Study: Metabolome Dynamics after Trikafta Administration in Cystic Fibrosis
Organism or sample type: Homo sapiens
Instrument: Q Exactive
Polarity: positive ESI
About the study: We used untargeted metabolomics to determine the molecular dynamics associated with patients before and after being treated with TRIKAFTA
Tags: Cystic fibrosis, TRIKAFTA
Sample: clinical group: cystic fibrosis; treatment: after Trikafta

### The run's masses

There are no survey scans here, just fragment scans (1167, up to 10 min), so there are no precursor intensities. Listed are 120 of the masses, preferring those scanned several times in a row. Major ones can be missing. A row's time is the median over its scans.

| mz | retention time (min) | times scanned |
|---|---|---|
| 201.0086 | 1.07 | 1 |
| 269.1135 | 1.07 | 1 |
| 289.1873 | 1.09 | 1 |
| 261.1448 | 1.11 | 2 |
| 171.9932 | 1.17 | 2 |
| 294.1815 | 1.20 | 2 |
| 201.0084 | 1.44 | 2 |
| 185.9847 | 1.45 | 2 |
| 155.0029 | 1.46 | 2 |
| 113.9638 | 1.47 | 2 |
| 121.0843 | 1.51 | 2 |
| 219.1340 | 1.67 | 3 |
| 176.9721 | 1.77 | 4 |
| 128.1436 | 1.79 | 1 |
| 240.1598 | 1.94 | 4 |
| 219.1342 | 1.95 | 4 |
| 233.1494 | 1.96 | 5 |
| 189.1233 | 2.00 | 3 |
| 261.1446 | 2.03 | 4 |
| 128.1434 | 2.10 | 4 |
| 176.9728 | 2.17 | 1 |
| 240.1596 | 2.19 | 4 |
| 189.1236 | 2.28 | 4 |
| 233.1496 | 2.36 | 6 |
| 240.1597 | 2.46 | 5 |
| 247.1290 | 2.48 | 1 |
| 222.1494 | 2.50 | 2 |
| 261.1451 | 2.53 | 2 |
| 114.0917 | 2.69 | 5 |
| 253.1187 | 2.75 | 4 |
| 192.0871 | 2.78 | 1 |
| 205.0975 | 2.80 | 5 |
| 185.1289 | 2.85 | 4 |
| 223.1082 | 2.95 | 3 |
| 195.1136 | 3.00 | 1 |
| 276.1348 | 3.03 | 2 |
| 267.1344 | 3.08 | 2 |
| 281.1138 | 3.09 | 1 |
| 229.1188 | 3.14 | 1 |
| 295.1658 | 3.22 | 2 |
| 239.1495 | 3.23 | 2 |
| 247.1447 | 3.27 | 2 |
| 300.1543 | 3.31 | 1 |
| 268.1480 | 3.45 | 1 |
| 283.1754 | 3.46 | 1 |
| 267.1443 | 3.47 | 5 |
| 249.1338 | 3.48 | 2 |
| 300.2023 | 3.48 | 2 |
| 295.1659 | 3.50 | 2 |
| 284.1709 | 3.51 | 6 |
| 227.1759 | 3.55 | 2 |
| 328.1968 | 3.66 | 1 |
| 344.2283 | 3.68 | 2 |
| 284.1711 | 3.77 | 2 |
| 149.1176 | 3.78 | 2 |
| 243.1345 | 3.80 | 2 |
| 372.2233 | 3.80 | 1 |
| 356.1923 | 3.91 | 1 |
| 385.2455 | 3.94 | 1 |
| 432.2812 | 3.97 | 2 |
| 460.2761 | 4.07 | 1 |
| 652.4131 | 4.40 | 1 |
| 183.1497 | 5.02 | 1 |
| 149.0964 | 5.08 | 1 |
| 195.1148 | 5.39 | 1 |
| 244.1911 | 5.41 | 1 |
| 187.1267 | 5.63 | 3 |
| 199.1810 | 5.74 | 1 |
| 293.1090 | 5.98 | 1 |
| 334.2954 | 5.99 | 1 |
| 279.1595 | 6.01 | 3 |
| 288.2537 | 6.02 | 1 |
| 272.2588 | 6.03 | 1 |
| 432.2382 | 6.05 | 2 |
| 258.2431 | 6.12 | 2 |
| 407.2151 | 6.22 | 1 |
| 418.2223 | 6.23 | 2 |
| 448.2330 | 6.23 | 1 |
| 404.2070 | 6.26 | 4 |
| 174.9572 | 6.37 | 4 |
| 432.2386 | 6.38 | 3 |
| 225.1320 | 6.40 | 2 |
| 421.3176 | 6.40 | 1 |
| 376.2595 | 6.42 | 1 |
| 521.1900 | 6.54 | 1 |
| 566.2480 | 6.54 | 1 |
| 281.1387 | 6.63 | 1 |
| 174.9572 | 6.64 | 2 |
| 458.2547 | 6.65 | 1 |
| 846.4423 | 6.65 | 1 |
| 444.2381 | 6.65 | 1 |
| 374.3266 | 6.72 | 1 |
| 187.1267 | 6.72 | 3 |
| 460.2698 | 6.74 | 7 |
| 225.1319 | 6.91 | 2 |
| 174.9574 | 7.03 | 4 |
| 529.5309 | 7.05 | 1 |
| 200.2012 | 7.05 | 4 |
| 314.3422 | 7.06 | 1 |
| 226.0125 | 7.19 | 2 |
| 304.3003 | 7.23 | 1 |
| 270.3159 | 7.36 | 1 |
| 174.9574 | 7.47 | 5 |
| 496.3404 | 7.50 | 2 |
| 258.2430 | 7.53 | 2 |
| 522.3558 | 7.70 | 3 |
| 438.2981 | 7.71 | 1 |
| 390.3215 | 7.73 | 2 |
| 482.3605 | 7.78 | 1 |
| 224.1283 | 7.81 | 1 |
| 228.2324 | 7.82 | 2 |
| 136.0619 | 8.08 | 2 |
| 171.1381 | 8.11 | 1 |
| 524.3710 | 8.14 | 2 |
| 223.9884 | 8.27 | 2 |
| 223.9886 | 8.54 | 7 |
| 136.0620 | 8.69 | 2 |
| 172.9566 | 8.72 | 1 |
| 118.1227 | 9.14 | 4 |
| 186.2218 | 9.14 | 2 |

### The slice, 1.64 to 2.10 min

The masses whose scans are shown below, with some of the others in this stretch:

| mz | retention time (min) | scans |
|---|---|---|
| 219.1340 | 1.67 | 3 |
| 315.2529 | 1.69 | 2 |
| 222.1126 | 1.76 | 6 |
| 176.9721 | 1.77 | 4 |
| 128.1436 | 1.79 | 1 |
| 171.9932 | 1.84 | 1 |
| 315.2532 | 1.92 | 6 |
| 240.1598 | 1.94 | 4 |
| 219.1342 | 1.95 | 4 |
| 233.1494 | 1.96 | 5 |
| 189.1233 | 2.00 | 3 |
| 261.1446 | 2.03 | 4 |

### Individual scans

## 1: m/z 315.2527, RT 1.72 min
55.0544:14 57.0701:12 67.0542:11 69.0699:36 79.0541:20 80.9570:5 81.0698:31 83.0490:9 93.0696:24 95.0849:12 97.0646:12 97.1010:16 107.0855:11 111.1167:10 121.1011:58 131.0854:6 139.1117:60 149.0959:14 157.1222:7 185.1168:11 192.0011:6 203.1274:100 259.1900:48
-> Putatively Dibutyl sebacate (C18H34O4, [M+H]+): CCCCOC(=O)CCCCCCCCC(=O)OCCCC. (Fatty Acyls).
Fragment ions: 55.0544 C4H7+; 57.0701 C4H9+; 67.0542 C5H7+; 69.0699 C5H9+; 79.0541 C6H7+; 81.0698 C6H9+; 83.0490 C5H7O+; 93.0696 C7H9+; 95.0849 C7H11+; 97.0646 C6H9O+; 97.1010 C7H13+; 107.0855 C8H11+; 111.1167 C8H15+; 121.1011 C9H13+; 131.0854 C10H11+; 139.1117 C9H15O+ (loss of C9H20O3); 149.0959 C10H13O+; 157.1222 C9H17O2+ (loss of C9H18O2); 185.1168 C10H17O3+ (loss of C8H18O); 203.1274 C10H19O4+ (loss of C8H16); 259.1900 C14H27O4+ (loss of C4H8)

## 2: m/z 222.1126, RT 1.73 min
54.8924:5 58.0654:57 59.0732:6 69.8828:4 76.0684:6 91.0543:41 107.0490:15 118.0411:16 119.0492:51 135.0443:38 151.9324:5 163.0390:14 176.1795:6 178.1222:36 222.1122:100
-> Ion formula C12H16NO3+; adduct and structure open. Estimated probability 1.00.
Fragment ions: 58.0654 C3H8N+ (loss of C9H8O3); 91.0543 C7H7+ (loss of C5H9NO3); 107.0490 C7H7O+ (loss of C5H9NO2); 118.0411 C8H6O+•; 119.0492 C8H7O+ (loss of C4H9NO2); 135.0443 C8H7O2+ (loss of C4H9NO); 163.0390 C9H7O3+ (loss of C3H9N); 178.1222 C11H16NO+ (loss of CO2); 222.1122 C12H16NO3+ (precursor)

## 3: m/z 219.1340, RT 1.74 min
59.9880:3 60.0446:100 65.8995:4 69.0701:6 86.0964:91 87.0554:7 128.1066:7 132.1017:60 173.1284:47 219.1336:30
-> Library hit: Serylleucine; C9H18N2O4; [M+H]+; OCC(N)C(=O)NC(CC(C)C)C(=O)O. Regioisomers cannot be ruled out by MS2. Compound class: Organic acids and derivatives / Carboxylic acids and derivatives.
Fragment ions: 60.0446 C2H6NO+ (loss of C7H13NO3); 86.0964 C5H12N+ (loss of C4H7NO4); 87.0554 C3H7N2O+ (loss of C6H12O3); 128.1066 C7H14NO+ (loss of C2H5NO3); 132.1017 C6H14NO2+ (loss of C3H5NO2); 173.1284 C8H17N2O2+ (loss of CH2O2); 219.1336 C9H19N2O4+ (precursor)

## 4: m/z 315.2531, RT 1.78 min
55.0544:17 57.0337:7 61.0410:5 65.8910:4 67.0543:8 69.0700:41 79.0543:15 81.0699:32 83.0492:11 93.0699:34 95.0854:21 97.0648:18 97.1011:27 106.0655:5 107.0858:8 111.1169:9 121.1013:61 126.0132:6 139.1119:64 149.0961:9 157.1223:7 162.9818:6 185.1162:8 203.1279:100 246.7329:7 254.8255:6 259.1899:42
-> Dibutyl sebacate, C18H34O4, [M+H]+, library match (level 2). SMILES CCCCOC(=O)CCCCCCCCC(=O)OCCCC. (Lipids and lipid-like molecules / Fatty Acyls).
Fragment ions: 55.0544 C4H7+; 57.0337 C3H5O+; 67.0543 C5H7+; 69.0700 C5H9+; 79.0543 C6H7+; 81.0699 C6H9+; 83.0492 C5H7O+; 93.0699 C7H9+; 95.0854 C7H11+; 97.0648 C6H9O+; 97.1011 C7H13+; 107.0858 C8H11+; 111.1169 C8H15+; 121.1013 C9H13+; 139.1119 C9H15O+ (loss of C9H20O3); 149.0961 C10H13O+; 157.1223 C9H17O2+ (loss of C9H18O2); 203.1279 C10H19O4+ (loss of C8H16); 259.1899 C14H27O4+ (loss of C4H8)

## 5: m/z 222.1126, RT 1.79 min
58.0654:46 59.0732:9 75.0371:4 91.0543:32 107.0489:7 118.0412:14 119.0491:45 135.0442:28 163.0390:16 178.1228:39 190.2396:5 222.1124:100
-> Ion formula C12H16NO3+; adduct and structure open. Estimated probability 1.00.
Fragment ions: 58.0654 C3H8N+ (loss of C9H8O3); 91.0543 C7H7+ (loss of C5H9NO3); 107.0489 C7H7O+ (loss of C5H9NO2); 118.0412 C8H6O+•; 119.0491 C8H7O+ (loss of C4H9NO2); 135.0442 C8H7O2+ (loss of C4H9NO); 163.0390 C9H7O3+ (loss of C3H9N); 178.1228 C11H16NO+ (loss of CO2); 222.1124 C12H16NO3+ (precursor)

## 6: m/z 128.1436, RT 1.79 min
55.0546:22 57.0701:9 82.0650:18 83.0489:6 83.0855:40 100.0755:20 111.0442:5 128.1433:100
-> Ion formula C8H18N+; adduct and structure open. Estimated probability 1.00. Class: Organonitrogen compounds.
Fragment ions: 55.0546 C4H7+ (loss of C4H11N); 57.0701 C4H9+ (loss of C4H9N); 83.0855 C6H11+ (loss of C2H7N); 128.1433 C8H18N+ (precursor)

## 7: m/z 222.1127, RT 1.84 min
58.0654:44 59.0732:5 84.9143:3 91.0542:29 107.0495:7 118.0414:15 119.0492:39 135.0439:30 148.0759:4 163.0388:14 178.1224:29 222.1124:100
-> Ion formula C12H16NO3+; adduct and structure open. Estimated probability 1.00.
Fragment ions: 58.0654 C3H8N+ (loss of C9H8O3); 91.0542 C7H7+ (loss of C5H9NO3); 107.0495 C7H7O+ (loss of C5H9NO2); 118.0414 C8H6O+•; 119.0492 C8H7O+ (loss of C4H9NO2); 135.0439 C8H7O2+ (loss of C4H9NO); 148.0759 C9H10NO+ (loss of C3H6O2); 163.0388 C9H7O3+ (loss of C3H9N); 178.1224 C11H16NO+ (loss of CO2); 222.1124 C12H16NO3+ (precursor)

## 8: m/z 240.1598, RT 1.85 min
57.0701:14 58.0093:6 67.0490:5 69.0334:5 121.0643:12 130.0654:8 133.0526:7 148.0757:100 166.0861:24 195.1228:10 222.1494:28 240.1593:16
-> [M+H]+ of Salbutamol (C13H21NO3); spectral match. CC(C)(C)NCC(O)c1ccc(O)c(CO)c1 A positional isomer or stereoisomer could give the same spectrum. Compound class: Benzenoids / Benzene and substituted derivatives.
Fragment ions: 57.0701 C4H9+ (loss of C9H13NO3); 121.0643 C8H9O+ (loss of C5H13NO2); 130.0654 C9H8N+; 166.0861 C9H12NO2+ (loss of C4H10O); 222.1494 C13H20NO2+ (loss of H2O); 240.1593 C13H22NO3+ (precursor)

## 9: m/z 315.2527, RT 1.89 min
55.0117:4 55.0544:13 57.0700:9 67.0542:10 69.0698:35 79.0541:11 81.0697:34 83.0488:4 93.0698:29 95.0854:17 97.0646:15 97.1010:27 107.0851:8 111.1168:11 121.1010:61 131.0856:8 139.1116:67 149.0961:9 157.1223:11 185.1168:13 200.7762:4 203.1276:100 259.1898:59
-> Putatively Dibutyl sebacate (C18H34O4, [M+H]+): CCCCOC(=O)CCCCCCCCC(=O)OCCCC. Compound class: Fatty Acyls.
Fragment ions: 55.0544 C4H7+; 57.0700 C4H9+; 67.0542 C5H7+; 69.0698 C5H9+; 79.0541 C6H7+; 81.0697 C6H9+; 83.0488 C5H7O+; 93.0698 C7H9+; 95.0854 C7H11+; 97.0646 C6H9O+; 97.1010 C7H13+; 107.0851 C8H11+; 111.1168 C8H15+; 121.1010 C9H13+; 131.0856 C10H11+; 139.1116 C9H15O+ (loss of C9H20O3); 149.0961 C10H13O+; 157.1223 C9H17O2+ (loss of C9H18O2); 185.1168 C10H17O3+ (loss of C8H18O); 203.1276 C10H19O4+ (loss of C8H16); 259.1898 C14H27O4+ (loss of C4H8)

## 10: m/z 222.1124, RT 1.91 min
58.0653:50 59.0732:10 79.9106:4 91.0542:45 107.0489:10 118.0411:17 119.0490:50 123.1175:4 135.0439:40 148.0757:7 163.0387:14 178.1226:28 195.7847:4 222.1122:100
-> Ion formula C12H16NO3+; adduct and structure open. Estimated probability 1.00.
Fragment ions: 58.0653 C3H8N+ (loss of C9H8O3); 91.0542 C7H7+ (loss of C5H9NO3); 107.0489 C7H7O+ (loss of C5H9NO2); 118.0411 C8H6O+•; 119.0490 C8H7O+ (loss of C4H9NO2); 123.1175 C9H15+ (loss of C3HNO3); 135.0439 C8H7O2+ (loss of C4H9NO); 148.0757 C9H10NO+ (loss of C3H6O2); 163.0387 C9H7O3+ (loss of C3H9N); 178.1226 C11H16NO+ (loss of CO2); 222.1122 C12H16NO3+ (precursor)

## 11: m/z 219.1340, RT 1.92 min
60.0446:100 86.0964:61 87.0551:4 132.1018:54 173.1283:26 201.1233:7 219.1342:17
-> Putatively Serylleucine (C9H18N2O4, [M+H]+): CC(C)CC(NC(=O)C(N)CO)C(=O)O No standard was run, so an isomer is possible. Belongs to Carboxylic acids and derivatives.
Fragment ions: 60.0446 C2H6NO+ (loss of C7H13NO3); 86.0964 C5H12N+ (loss of C4H7NO4); 87.0551 C3H7N2O+ (loss of C6H12O3); 132.1018 C6H14NO2+ (loss of C3H5NO2); 173.1283 C8H17N2O2+ (loss of CH2O2); 201.1233 C9H17N2O3+ (loss of H2O); 219.1342 C9H19N2O4+ (precursor)

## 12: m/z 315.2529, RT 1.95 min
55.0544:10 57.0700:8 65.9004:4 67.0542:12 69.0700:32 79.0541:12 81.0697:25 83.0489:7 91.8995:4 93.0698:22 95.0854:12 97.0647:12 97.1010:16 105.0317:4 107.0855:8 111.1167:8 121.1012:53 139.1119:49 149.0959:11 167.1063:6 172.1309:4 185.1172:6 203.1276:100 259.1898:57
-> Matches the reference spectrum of Dibutyl sebacate. Formula C18H34O4, ion [M+H]+, structure C(CCC)OC(=O)CCCCCCCCC(=O)OCCCC. Belongs to Fatty Acyls.
Fragment ions: 55.0544 C4H7+; 57.0700 C4H9+; 67.0542 C5H7+; 69.0700 C5H9+; 79.0541 C6H7+; 81.0697 C6H9+; 83.0489 C5H7O+; 93.0698 C7H9+; 95.0854 C7H11+; 97.0647 C6H9O+; 97.1010 C7H13+; 107.0855 C8H11+; 111.1167 C8H15+; 121.1012 C9H13+; 139.1119 C9H15O+ (loss of C9H20O3); 149.0959 C10H13O+; 167.1063 C10H15O2+; 185.1172 C10H17O3+ (loss of C8H18O); 203.1276 C10H19O4+ (loss of C8H16); 259.1898 C14H27O4+ (loss of C4H8)

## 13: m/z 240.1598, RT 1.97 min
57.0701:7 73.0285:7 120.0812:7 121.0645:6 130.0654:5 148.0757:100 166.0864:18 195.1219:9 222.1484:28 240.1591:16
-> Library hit: Salbutamol; C13H21NO3; [M+H]+; CC(C)(C)NCC(O)c1ccc(O)c(CO)c1. Belongs to Benzenoids > Benzene and substituted derivatives.
Fragment ions: 57.0701 C4H9+ (loss of C9H13NO3); 120.0812 C8H10N+ (loss of C5H12O3); 121.0645 C8H9O+ (loss of C5H13NO2); 130.0654 C9H8N+; 166.0864 C9H12NO2+ (loss of C4H10O); 222.1484 C13H20NO2+ (loss of H2O); 240.1591 C13H22NO3+ (precursor)

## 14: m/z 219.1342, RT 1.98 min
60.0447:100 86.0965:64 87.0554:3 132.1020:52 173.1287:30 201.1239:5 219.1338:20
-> Level 2: Serylleucine | C9H18N2O4 | [M+H]+ | CC(C)CC(NC(=O)C(N)CO)C(=O)O Stereochemistry is not determined. Compound class: Carboxylic acids and derivatives.
Fragment ions: 60.0447 C2H6NO+ (loss of C7H13NO3); 86.0965 C5H12N+ (loss of C4H7NO4); 87.0554 C3H7N2O+ (loss of C6H12O3); 132.1020 C6H14NO2+ (loss of C3H5NO2); 173.1287 C8H17N2O2+ (loss of CH2O2); 201.1239 C9H17N2O3+ (loss of H2O); 219.1338 C9H19N2O4+ (precursor)

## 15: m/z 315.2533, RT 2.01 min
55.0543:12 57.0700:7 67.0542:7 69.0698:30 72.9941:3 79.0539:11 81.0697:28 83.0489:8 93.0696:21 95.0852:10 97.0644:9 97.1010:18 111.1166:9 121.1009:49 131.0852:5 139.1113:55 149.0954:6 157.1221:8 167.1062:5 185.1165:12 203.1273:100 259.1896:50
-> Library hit: Dibutyl sebacate; C18H34O4; [M+H]+; CCCCOC(=O)CCCCCCCCC(=O)OCCCC. Class: Lipids and lipid-like molecules > Fatty Acyls.
Fragment ions: 55.0543 C4H7+; 57.0700 C4H9+; 67.0542 C5H7+; 69.0698 C5H9+; 79.0539 C6H7+; 81.0697 C6H9+; 83.0489 C5H7O+; 93.0696 C7H9+; 95.0852 C7H11+; 97.0644 C6H9O+; 97.1010 C7H13+; 111.1166 C8H15+; 121.1009 C9H13+; 131.0852 C10H11+; 139.1113 C9H15O+ (loss of C9H20O3); 149.0954 C10H13O+; 157.1221 C9H17O2+ (loss of C9H18O2); 167.1062 C10H15O2+; 185.1165 C10H17O3+ (loss of C8H18O); 203.1273 C10H19O4+ (loss of C8H16); 259.1896 C14H27O4+ (loss of C4H8)

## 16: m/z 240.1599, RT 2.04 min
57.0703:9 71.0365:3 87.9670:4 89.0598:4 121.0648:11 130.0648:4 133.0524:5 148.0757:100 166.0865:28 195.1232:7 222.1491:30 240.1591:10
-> Neutral formula C13H21NO3 ([M+H]+); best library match Salbutamol, SMILES CC(C)(C)NCC(O)c1ccc(O)c(CO)c1. No standard was run, so an isomer is possible. (Benzene and substituted derivatives).
Fragment ions: 57.0703 C4H9+ (loss of C9H13NO3); 121.0648 C8H9O+ (loss of C5H13NO2); 130.0648 C9H8N+; 166.0865 C9H12NO2+ (loss of C4H10O); 222.1491 C13H20NO2+ (loss of H2O); 240.1591 C13H22NO3+ (precursor)

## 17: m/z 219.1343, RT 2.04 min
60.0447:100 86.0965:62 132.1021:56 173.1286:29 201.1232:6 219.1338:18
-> C9H18N2O4, seen as [M+H]+. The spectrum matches Serylleucine, CC(C)CC(NC(=O)C(N)CO)C(=O)O (MSI level 2). Regioisomers cannot be ruled out by MS2. Class: Carboxylic acids and derivatives.
Fragment ions: 60.0447 C2H6NO+ (loss of C7H13NO3); 86.0965 C5H12N+ (loss of C4H7NO4); 132.1021 C6H14NO2+ (loss of C3H5NO2); 173.1286 C8H17N2O2+ (loss of CH2O2); 201.1232 C9H17N2O3+ (loss of H2O); 219.1338 C9H19N2O4+ (precursor)

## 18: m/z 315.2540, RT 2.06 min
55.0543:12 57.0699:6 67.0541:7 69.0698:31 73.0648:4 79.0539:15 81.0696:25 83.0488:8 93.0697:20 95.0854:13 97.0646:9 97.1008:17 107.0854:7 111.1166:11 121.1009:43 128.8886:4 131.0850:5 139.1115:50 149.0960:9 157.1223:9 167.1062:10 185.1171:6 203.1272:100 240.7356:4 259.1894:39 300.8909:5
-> [M+H]+ of Dibutyl sebacate (C18H34O4); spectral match. CCCCOC(=O)CCCCCCCCC(=O)OCCCC. Class: Lipids and lipid-like molecules > Fatty Acyls.
Fragment ions: 55.0543 C4H7+; 57.0699 C4H9+; 67.0541 C5H7+; 69.0698 C5H9+; 73.0648 C4H9O+; 79.0539 C6H7+; 81.0696 C6H9+; 83.0488 C5H7O+; 93.0697 C7H9+; 95.0854 C7H11+; 97.0646 C6H9O+; 97.1008 C7H13+; 107.0854 C8H11+; 111.1166 C8H15+; 121.1009 C9H13+; 131.0850 C10H11+; 139.1115 C9H15O+ (loss of C9H20O3); 149.0960 C10H13O+; 157.1223 C9H17O2+ (loss of C9H18O2); 167.1062 C10H15O2+; 185.1171 C10H17O3+ (loss of C8H18O); 203.1272 C10H19O4+ (loss of C8H16)

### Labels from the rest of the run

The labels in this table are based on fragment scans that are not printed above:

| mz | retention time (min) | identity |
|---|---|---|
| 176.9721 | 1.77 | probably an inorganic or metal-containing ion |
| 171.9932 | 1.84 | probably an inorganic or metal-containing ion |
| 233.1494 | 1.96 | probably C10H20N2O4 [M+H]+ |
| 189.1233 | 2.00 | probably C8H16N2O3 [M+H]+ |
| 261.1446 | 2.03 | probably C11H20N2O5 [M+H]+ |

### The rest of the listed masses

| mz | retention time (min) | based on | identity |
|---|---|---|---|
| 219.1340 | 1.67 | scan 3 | putatively Serylleucine or an isomer, C9H18N2O4 [M+H]+ |
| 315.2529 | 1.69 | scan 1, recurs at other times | putatively Dibutyl sebacate, C18H34O4 [M+H]+, usually a lab contaminant (perhaps background, or a peak's tail) |
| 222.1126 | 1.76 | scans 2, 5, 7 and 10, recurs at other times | C12H16NO3+ (perhaps background, or a peak's tail) |
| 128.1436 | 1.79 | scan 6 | C8H18N+ |
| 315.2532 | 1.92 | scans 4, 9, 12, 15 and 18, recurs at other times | putatively Dibutyl sebacate, C18H34O4 [M+H]+, usually a lab contaminant (perhaps background, or a peak's tail) |
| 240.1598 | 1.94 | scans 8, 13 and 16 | putatively Salbutamol, C13H21NO3 [M+H]+ |
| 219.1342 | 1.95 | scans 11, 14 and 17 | putatively Serylleucine or an isomer, C9H18N2O4 [M+H]+ |